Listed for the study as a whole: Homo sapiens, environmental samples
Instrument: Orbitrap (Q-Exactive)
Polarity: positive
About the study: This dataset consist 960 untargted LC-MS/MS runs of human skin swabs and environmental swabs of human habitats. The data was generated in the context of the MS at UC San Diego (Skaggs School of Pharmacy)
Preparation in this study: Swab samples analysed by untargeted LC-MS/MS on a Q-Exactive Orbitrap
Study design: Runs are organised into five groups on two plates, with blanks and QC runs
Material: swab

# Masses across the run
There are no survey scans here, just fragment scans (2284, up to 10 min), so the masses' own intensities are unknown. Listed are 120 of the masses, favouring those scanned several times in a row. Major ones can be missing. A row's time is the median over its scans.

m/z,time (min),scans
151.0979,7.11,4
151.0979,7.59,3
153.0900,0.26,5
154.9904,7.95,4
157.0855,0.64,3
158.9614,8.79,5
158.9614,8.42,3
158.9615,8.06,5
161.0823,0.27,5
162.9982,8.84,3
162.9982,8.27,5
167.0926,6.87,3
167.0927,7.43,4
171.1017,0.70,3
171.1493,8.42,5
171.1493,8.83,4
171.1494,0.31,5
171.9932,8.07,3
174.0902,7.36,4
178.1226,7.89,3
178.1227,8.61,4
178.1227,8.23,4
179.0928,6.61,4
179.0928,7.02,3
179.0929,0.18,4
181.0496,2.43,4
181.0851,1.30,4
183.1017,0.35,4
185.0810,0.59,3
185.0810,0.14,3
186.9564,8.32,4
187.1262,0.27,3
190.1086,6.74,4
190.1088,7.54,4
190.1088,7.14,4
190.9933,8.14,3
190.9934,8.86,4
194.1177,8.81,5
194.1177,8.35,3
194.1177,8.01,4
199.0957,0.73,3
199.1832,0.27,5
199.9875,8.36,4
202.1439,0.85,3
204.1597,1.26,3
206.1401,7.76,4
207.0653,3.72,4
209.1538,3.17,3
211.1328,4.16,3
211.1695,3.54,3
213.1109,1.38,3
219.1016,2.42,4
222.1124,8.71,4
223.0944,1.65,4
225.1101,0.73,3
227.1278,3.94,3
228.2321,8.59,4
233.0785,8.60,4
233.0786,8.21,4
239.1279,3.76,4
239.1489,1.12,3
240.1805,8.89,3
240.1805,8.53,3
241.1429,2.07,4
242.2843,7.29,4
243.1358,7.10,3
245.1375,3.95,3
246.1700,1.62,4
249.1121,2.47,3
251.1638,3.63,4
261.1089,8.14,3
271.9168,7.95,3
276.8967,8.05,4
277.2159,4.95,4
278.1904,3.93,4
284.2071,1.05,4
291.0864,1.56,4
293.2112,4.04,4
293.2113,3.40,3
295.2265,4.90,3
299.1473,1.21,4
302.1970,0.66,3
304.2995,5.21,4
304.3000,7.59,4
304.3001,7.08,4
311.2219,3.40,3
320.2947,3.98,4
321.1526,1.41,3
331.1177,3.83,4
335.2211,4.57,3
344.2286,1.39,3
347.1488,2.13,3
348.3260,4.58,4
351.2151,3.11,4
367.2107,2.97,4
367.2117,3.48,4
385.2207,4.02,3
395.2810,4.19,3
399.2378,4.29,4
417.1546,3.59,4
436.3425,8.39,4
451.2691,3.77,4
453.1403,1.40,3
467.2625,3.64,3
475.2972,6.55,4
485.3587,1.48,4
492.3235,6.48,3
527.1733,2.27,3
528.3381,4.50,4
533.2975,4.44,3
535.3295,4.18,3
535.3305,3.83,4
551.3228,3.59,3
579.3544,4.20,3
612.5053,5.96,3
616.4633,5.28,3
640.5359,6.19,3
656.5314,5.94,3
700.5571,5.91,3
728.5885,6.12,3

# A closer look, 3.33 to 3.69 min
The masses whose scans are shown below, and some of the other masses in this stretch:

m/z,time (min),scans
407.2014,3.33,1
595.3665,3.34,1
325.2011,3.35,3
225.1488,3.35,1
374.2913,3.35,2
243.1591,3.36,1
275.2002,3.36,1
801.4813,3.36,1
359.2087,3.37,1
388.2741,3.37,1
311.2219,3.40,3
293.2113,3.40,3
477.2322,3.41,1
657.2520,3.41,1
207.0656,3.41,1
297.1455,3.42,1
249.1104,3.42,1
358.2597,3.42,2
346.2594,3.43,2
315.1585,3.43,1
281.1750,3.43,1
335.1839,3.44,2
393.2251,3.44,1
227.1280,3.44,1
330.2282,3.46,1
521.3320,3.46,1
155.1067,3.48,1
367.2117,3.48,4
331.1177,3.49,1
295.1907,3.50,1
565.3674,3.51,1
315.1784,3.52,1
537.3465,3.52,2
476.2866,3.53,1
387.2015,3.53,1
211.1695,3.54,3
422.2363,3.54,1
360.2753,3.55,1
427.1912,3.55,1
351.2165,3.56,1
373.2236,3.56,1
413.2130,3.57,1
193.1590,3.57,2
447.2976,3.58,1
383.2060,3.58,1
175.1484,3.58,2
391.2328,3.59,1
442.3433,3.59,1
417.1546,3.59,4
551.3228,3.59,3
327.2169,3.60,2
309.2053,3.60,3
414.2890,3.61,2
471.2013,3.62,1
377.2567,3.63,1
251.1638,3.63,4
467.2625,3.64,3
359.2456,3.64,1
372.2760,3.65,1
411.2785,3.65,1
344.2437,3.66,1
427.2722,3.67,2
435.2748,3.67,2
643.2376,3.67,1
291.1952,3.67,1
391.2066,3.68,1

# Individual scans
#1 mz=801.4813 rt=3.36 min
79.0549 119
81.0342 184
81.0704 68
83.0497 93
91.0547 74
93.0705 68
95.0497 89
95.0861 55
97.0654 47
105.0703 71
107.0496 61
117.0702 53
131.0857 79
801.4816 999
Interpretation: Fragments with one fitting formula: 131.0857 C10H11+, 117.0702 C9H9+, 107.0496 C7H7O+, 105.0703 C8H9+, 97.0654 C6H9O+, 95.0861 C7H11+, 95.0497 C6H7O+, 93.0705 C7H9+, 91.0547 C7H7+, 83.0497 C5H7O+, 81.0704 C6H9+, 81.0342 C5H5O+, 79.0549 C6H7+. Possible markers: 91.0547 (benzyl or tropylium).

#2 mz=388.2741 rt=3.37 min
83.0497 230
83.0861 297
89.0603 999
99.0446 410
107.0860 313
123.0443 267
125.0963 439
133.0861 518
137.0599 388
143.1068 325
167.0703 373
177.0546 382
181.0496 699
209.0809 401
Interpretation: Fragments with one fitting formula: 125.0963 C8H13O+, 123.0443 C7H7O2+, 107.0860 C8H11+, 99.0446 C5H7O2+, 89.0603 C4H9O2+, 83.0861 C6H11+, 83.0497 C5H7O+. Possible markers: 89.0603 (polyethylene glycol unit).

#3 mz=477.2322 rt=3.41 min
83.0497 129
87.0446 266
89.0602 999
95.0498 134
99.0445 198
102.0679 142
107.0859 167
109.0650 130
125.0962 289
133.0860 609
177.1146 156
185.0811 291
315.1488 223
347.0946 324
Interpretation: Fragments with one fitting formula: 107.0859 C8H11+, 99.0445 C5H7O2+, 95.0498 C6H7O+, 89.0602 C4H9O2+, 87.0446 C4H7O2+, 83.0497 C5H7O+. Possible markers: 89.0602 (polyethylene glycol unit).

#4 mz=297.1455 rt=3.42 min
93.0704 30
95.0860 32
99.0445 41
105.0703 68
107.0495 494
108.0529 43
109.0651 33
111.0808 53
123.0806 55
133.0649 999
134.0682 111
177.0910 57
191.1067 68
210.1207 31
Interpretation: Tentative composition C17H22NaO3+. This ion alone may not settle the call.
Peaks: 191.1067: C12H15O2+; 177.0910: C11H13O2+; 133.0649: C9H9O+; 111.0808: C7H11O+; 107.0495: C7H7O+; 105.0703: C8H9+; 99.0445: C5H7O2+

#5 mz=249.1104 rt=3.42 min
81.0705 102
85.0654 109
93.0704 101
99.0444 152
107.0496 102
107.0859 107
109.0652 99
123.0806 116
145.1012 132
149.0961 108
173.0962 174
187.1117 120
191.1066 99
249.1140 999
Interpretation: Fragments with one fitting formula: 145.1012 C11H13+, 109.0652 C7H9O+, 107.0859 C8H11+, 107.0496 C7H7O+, 99.0444 C5H7O2+, 93.0704 C7H9+, 85.0654 C5H9O+, 81.0705 C6H9+.

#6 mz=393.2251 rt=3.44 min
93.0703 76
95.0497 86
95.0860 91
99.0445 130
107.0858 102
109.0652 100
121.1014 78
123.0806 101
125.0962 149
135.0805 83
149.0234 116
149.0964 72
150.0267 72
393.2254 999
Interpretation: Tentative composition C22H33O6+. This scan alone may not settle the call.
Peaks: 393.2254: precursor; 149.0964: C10H13O+; 149.0234: C8H5O3+; 135.0805: C9H11O+; 125.0962: C8H13O+; 121.1014: C9H13+; 109.0652: C7H9O+; 107.0858: C8H11+; 99.0445: C5H7O2+; 95.0860: C7H11+; 95.0497: C6H7O+; 93.0703: C7H9+

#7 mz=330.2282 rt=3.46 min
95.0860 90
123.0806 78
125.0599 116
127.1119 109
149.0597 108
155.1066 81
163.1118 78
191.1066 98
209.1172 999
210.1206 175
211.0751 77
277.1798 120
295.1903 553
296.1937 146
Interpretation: Likely formula C17H28O5 ([M+NH4]+, ion C17H32NO5+). Some main peaks are unassigned, so the spectrum may be mixed.

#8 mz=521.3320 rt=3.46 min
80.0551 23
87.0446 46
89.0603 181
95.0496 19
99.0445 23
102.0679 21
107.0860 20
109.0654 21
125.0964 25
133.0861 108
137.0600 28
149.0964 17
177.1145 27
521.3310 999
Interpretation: Candidate ion formulas, none certain: C26H49O10+, score 0.63. The first would be C26H48O10 as [M+H]+. If C26H49O10+: fragments: 149.0964 C10H13O+, 137.0600 C8H9O2+, 133.0861 C6H13O3+, 125.0964 C8H13O+, 109.0654 C7H9O+, 107.0860 C8H11+, 99.0445 C5H7O2+, 95.0496 C6H7O+, 89.0603 C4H9O2+, 87.0446 C4H7O2+.

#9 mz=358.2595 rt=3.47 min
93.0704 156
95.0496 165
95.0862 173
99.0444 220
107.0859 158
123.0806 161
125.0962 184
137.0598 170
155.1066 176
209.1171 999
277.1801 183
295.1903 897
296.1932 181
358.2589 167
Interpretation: Likely formula C19H32O5 ([M+NH4]+, ion C19H36NO5+). This scan alone may not settle the call.
Peaks: 358.2589: precursor; 295.1903: C17H27O4+; 277.1801: C17H25O3+; 155.1066: C9H15O2+; 137.0598: C8H9O2+; 125.0962: C8H13O+; 107.0859: C8H11+; 99.0444: C5H7O2+; 95.0862: C7H11+; 95.0496: C6H7O+; 93.0704: C7H9+

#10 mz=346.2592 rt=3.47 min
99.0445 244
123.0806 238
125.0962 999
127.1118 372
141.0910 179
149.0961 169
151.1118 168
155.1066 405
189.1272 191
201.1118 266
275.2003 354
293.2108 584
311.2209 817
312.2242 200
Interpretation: Likely formula C18H32O5 ([M+NH4]+, ion C18H36NO5+).
Peaks: 311.2209: C18H31O4+; 293.2108: C18H29O3+; 275.2003: C18H27O2+; 201.1118: C10H17O4+; 189.1272: C13H17O+; 155.1066: C9H15O2+; 151.1118: C10H15O+; 149.0961: C10H13O+; 141.0910: C8H13O2+; 127.1118: C8H15O+; 125.0962: C8H13O+; 99.0445: C5H7O2+

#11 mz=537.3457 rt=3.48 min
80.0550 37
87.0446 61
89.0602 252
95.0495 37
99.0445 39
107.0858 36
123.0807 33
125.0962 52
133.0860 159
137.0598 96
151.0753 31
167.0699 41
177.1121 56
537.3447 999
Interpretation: Fragments with one fitting formula: 107.0858 C8H11+, 99.0445 C5H7O2+, 95.0495 C6H7O+, 89.0602 C4H9O2+, 87.0446 C4H7O2+. Possible markers: 89.0602 (polyethylene glycol unit).

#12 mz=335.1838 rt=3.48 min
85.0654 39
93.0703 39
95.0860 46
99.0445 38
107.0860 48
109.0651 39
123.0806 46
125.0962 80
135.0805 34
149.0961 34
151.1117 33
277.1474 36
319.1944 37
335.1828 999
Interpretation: Appears at about the same time as scan 7, and the two masses fit one molecule, C17H28O5, as [M+NH4]+ there and [M+Na]+ here. That would make the ion C17H28NaO5+.
Peaks: 335.1828: precursor; 151.1117: C10H15O+; 149.0961: C10H13O+; 135.0805: C9H11O+; 125.0962: C8H13O+; 109.0651: C7H9O+; 107.0860: C8H11+; 99.0445: C5H7O2+; 95.0860: C7H11+; 93.0703: C7H9+; 85.0654: C5H9O+

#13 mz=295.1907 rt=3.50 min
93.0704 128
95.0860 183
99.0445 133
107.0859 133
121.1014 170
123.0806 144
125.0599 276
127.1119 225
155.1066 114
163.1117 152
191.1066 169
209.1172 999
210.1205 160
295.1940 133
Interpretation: Appears at about the same time as scan 7, and together they fit one molecule, C17H28O5, as [M+NH4]+ there and [M+H-H2O]+ here. The ion is then C17H27O4+.
Peaks: 295.1940: precursor; 209.1172: C12H17O3+; 191.1066: C12H15O2+; 163.1117: C11H15O+; 155.1066: C9H15O2+; 127.1119: C8H15O+; 125.0599: C7H9O2+; 121.1014: C9H13+; 107.0859: C8H11+; 99.0445: C5H7O2+; 95.0860: C7H11+; 93.0704: C7H9+

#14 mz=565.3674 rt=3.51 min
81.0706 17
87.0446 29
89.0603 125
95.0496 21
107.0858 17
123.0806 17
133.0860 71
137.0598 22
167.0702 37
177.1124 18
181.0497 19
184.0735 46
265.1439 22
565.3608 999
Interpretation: Fragments with one fitting formula: 107.0858 C8H11+, 95.0496 C6H7O+, 89.0603 C4H9O2+, 87.0446 C4H7O2+, 81.0706 C6H9+. Possible markers: 89.0603 (polyethylene glycol unit).

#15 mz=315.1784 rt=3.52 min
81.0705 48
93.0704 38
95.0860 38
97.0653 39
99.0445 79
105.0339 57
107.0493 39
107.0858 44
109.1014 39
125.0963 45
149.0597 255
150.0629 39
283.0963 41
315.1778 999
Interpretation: Tentatively Octyl beta-D-glucopyranoside, CCCCCCCCOC1OC(CO)C(O)C(O)C1O or a related isomer (C14H28O6, [M+Na]+). This ion alone may not settle the call.
Peaks: 315.1778: precursor; 149.0597: C9H9O2+; 125.0963: C8H13O+; 109.1014: C8H13+; 107.0858: C8H11+; 107.0493: C7H7O+; 105.0339: C7H5O+; 99.0445: C5H7O2+; 97.0653: C6H9O+; 95.0860: C7H11+; 93.0704: C7H9+; 81.0705: C6H9+

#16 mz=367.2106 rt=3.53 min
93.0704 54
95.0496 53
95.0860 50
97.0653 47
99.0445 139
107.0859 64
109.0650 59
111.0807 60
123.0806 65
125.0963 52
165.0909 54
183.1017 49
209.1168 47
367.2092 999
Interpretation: Candidate ion formulas, none certain: C20H31O6+, score 0.66. If C20H31O6+: peaks explained: 209.1168 C12H17O3+, 183.1017 C10H15O3+, 165.0909 C10H13O2+, 125.0963 C8H13O+, 111.0807 C7H11O+, 109.0650 C7H9O+, 107.0859 C8H11+, 99.0445 C5H7O2+, 97.0653 C6H9O+, 95.0860 C7H11+, 95.0496 C6H7O+, 93.0704 C7H9+. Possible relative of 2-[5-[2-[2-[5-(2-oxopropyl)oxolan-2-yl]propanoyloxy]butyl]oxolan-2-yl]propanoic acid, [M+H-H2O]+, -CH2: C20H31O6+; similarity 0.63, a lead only.

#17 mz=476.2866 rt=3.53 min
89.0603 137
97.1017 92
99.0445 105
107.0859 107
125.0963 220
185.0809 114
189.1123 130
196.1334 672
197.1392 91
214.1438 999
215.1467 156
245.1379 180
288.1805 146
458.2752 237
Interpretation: Likely formula C23H41NO9 ([M+H]+, ion C23H42NO9+).
Peaks: 458.2752: C23H40NO8+; 288.1805: C14H26NO5+; 245.1379: C12H21O5+; 214.1438: C11H20NO3+; 196.1334: C11H18NO2+; 189.1123: C9H17O4+; 185.0809: C9H13O4+; 125.0963: C8H13O+; 107.0859: C8H11+; 99.0445: C5H7O2+; 97.1017: C7H13+; 89.0603: C4H9O2+
Chance of each structure for C23H41NO9 [M+H]+: O=C(O)CCCCCCCC(=O)OCC(O)COC(=O)CCCCCCCC(=O)NCCO (in silico) (0.14); other (0.86)

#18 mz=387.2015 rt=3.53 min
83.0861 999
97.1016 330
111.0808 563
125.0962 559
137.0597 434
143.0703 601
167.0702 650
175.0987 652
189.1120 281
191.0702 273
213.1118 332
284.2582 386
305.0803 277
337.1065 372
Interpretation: Fragments with one fitting formula: 111.0808 C7H11O+, 97.1016 C7H13+, 83.0861 C6H11+.

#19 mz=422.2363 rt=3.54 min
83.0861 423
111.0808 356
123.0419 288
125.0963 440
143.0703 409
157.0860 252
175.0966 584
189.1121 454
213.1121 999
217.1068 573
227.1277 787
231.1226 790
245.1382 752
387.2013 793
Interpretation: Tentative composition C19H36NO9+.
Peaks: 387.2013: C19H31O8+; 245.1382: C12H21O5+; 231.1226: C11H19O5+; 227.1277: C12H19O4+; 217.1068: C10H17O5+; 213.1121: C11H17O4+; 189.1121: C9H17O4+; 175.0966: C8H15O4+; 157.0860: C8H13O3+; 143.0703: C7H11O3+; 125.0963: C8H13O+; 111.0808: C7H11O+; 83.0861: C6H11+

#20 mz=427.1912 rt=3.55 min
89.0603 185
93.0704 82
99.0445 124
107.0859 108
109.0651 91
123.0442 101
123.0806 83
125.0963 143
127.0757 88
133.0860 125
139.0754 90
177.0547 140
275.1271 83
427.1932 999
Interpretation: Fragments with one fitting formula: 127.0757 C7H11O2+, 125.0963 C8H13O+, 109.0651 C7H9O+, 107.0859 C8H11+, 99.0445 C5H7O2+, 93.0704 C7H9+, 89.0603 C4H9O2+. Possible markers: 89.0603 (polyethylene glycol unit).

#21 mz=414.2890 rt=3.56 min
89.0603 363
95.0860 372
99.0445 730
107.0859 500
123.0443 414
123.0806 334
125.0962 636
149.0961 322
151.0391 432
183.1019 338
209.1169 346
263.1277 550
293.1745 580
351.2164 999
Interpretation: Fragments with one fitting formula: 123.0443 C7H7O2+, 107.0859 C8H11+, 99.0445 C5H7O2+, 95.0860 C7H11+, 89.0603 C4H9O2+. Possible markers: 89.0603 (polyethylene glycol unit).

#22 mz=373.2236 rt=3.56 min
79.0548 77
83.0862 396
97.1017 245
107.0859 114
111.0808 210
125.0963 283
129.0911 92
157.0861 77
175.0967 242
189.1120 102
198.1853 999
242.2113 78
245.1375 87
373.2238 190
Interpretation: Tentative composition C19H33O7+. This scan alone may not settle the call.
Peaks: 373.2238: precursor; 245.1375: C12H21O5+; 189.1120: C9H17O4+; 175.0967: C8H15O4+; 157.0861: C8H13O3+; 129.0911: C7H13O2+; 125.0963: C8H13O+; 111.0808: C7H11O+; 107.0859: C8H11+; 97.1017: C7H13+; 83.0862: C6H11+; 79.0548: C6H7+

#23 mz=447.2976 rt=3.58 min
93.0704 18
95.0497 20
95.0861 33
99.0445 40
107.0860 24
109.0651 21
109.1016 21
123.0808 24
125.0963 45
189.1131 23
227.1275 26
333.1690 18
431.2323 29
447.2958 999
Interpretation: Fragments with one fitting formula: 109.1016 C8H13+, 109.0651 C7H9O+, 107.0860 C8H11+, 99.0445 C5H7O2+, 95.0861 C7H11+, 95.0497 C6H7O+, 93.0704 C7H9+.

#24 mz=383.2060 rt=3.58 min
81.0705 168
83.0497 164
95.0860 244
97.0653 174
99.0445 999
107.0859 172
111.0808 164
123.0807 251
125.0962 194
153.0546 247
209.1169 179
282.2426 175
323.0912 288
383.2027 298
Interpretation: Candidate ion formulas, none certain: C20H31O7+, score 0.61. If C20H31O7+: peaks explained: 209.1169 C12H17O3+, 153.0546 C8H9O3+, 125.0962 C8H13O+, 111.0808 C7H11O+, 107.0859 C8H11+, 99.0445 C5H7O2+, 97.0653 C6H9O+, 95.0860 C7H11+, 83.0497 C5H7O+, 81.0705 C6H9+.

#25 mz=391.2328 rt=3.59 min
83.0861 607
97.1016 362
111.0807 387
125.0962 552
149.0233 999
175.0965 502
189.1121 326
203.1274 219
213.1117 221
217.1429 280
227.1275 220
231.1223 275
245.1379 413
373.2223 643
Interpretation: Tentative composition C19H35O8+.
Peaks: 373.2223: C19H33O7+; 245.1379: C12H21O5+; 231.1223: C11H19O5+; 227.1275: C12H19O4+; 217.1429: C11H21O4+; 213.1117: C11H17O4+; 203.1274: C10H19O4+; 189.1121: C9H17O4+; 175.0965: C8H15O4+; 149.0233: C8H5O3+; 125.0962: C8H13O+; 111.0807: C7H11O+; 97.1016: C7H13+; 83.0861: C6H11+

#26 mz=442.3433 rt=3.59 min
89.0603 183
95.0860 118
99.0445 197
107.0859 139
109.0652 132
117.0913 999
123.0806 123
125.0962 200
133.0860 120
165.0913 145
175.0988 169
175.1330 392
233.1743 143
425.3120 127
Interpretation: Fragments with one fitting formula: 117.0913 C6H13O2+, 109.0652 C7H9O+, 107.0859 C8H11+, 99.0445 C5H7O2+, 95.0860 C7H11+, 89.0603 C4H9O2+. Possible markers: 89.0603 (polyethylene glycol unit).

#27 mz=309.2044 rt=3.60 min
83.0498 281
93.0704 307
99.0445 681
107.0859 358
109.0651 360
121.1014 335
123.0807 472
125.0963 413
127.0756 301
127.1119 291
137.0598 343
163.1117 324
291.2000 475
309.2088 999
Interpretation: Fragments with one fitting formula: 121.1014 C9H13+, 109.0651 C7H9O+, 107.0859 C8H11+, 99.0445 C5H7O2+, 93.0704 C7H9+, 83.0498 C5H7O+.

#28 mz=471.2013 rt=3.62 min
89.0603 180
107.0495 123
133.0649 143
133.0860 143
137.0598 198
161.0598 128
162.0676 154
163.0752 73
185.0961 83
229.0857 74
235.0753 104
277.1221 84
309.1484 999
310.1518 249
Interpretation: Tentative composition C26H31O8+.
Peaks: 309.1484: C20H21O3+; 277.1221: C19H17O2+; 235.0753: C16H11O2+; 229.0857: C14H13O3+; 185.0961: C13H13O+; 163.0752: C10H11O2+; 162.0676: C10H10O2+•; 161.0598: C10H9O2+; 137.0598: C8H9O2+; 133.0860: C6H13O3+; 133.0649: C9H9O+; 107.0495: C7H7O+; 89.0603: C4H9O2+

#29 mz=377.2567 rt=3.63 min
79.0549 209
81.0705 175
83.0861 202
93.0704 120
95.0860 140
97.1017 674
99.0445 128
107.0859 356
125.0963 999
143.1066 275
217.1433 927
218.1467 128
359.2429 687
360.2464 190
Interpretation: Fragments with one fitting formula: 107.0859 C8H11+, 99.0445 C5H7O2+, 97.1017 C7H13+, 95.0860 C7H11+, 93.0704 C7H9+, 83.0861 C6H11+, 81.0705 C6H9+, 79.0549 C6H7+. Candidate ion formulas, none certain: C20H33N4O3+, score 0.37.

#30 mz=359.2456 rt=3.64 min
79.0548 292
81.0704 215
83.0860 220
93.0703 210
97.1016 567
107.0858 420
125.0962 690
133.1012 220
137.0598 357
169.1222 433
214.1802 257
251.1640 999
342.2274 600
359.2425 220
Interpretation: Fragments with one fitting formula: 133.1012 C10H13+, 107.0858 C8H11+, 97.1016 C7H13+, 93.0703 C7H9+, 83.0860 C6H11+, 81.0704 C6H9+, 79.0548 C6H7+.

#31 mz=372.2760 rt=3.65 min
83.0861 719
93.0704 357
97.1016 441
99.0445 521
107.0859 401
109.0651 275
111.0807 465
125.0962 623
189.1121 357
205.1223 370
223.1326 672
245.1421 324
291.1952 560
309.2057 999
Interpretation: Tentative composition C20H38NO5+. This scan alone may not settle the call.
Peaks: 309.2057: C18H29O4+; 291.1952: C18H27O3+; 189.1121: C9H17O4+; 125.0962: C8H13O+; 111.0807: C7H11O+; 109.0651: C7H9O+; 107.0859: C8H11+; 99.0445: C5H7O2+; 97.1016: C7H13+; 93.0704: C7H9+; 83.0861: C6H11+

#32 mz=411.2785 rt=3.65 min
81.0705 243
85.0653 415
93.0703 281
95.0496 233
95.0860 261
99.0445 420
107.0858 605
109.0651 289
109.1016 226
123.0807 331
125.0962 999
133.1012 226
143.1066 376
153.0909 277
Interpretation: Fragments with one fitting formula: 133.1012 C10H13+, 109.1016 C8H13+, 109.0651 C7H9O+, 107.0858 C8H11+, 99.0445 C5H7O2+, 95.0860 C7H11+, 95.0496 C6H7O+, 93.0703 C7H9+, 85.0653 C5H9O+, 81.0705 C6H9+.

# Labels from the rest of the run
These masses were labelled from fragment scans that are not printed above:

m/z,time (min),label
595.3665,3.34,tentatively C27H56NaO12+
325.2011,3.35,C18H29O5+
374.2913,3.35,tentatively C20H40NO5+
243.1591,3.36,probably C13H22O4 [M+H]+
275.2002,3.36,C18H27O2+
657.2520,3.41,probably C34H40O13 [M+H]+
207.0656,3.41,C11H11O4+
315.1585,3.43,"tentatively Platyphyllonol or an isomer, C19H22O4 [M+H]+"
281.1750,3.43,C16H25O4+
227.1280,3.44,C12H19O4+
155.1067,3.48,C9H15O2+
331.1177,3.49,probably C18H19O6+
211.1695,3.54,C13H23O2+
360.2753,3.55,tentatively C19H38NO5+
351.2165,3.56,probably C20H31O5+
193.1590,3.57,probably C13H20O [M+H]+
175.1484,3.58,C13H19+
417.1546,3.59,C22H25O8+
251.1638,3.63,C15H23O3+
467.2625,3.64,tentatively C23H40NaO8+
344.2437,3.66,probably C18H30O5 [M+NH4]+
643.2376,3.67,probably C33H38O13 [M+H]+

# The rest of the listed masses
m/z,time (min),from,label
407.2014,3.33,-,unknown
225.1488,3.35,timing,probably [M+H-H2O]+ of the molecule that gives 243.1591 (C13H22O4)
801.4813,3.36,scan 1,unknown
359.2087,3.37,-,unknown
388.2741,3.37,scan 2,unknown
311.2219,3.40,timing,probably [M+H-H2O]+ of the molecule that gives 346.2594 (C18H32O5)
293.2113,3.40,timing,probably [M+H-2H2O]+ of the molecule that gives 346.2594 (C18H32O5)
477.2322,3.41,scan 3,unknown
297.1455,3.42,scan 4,tentatively C17H22NaO3+
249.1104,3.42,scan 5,unknown
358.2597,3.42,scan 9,probably C19H32O5 [M+NH4]+
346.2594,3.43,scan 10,probably C18H32O5 [M+NH4]+
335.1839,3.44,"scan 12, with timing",probably [M+Na]+ of the molecule that gives 330.2282 (C17H28O5)
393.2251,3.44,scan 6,tentatively C22H33O6+
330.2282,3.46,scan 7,probably C17H28O5 [M+NH4]+ (the spectrum may be mixed)
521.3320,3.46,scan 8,unknown
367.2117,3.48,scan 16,unknown
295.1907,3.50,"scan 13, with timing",probably [M+H-H2O]+ of the molecule that gives 330.2282 (C17H28O5)
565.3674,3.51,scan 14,unknown
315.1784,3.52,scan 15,"tentatively Octyl beta-D-glucopyranoside or an isomer, C14H28O6 [M+Na]+, usually a lab contaminant"
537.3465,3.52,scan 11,unknown
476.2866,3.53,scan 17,probably C23H41NO9 [M+H]+
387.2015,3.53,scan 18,unknown
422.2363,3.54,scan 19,tentatively C19H36NO9+
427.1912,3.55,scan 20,unknown
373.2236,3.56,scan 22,tentatively C19H33O7+
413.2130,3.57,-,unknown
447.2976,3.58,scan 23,unknown
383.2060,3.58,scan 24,unknown
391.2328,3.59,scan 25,tentatively C19H35O8+
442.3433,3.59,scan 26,unknown
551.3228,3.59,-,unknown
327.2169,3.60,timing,probably [M+H]+ of the molecule that gives 344.2437 (C18H30O5)
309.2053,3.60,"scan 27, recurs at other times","unknown (perhaps background, or a peak's tail)"
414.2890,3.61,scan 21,unknown
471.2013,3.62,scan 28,tentatively C26H31O8+
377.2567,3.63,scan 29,unknown
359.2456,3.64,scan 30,unknown
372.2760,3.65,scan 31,tentatively C20H38NO5+
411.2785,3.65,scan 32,unknown
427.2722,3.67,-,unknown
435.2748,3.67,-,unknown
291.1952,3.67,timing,probably [M+H-2H2O]+ of the molecule that gives 344.2437 (C18H30O5)
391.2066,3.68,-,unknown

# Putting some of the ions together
- At 3.36 min, 2 masses probably come from one molecule, C13H22O4: 243.1591 [M+H]+ and 225.1488 [M+H-H2O]+.
- At 3.43 min, 3 masses probably come from one molecule, C18H32O5: 346.2594 [M+NH4]+, 311.2219 [M+H-H2O]+ and 293.2113 [M+H-2H2O]+.
- At 3.46 min, 3 masses probably come from one molecule, C17H28O5: 330.2282 [M+NH4]+, 335.1839 [M+Na]+ and 295.1907 [M+H-H2O]+.
- At 3.66 min, 3 masses probably come from one molecule, C18H30O5: 344.2437 [M+NH4]+, 327.2169 [M+H]+ and 291.1952 [M+H-2H2O]+.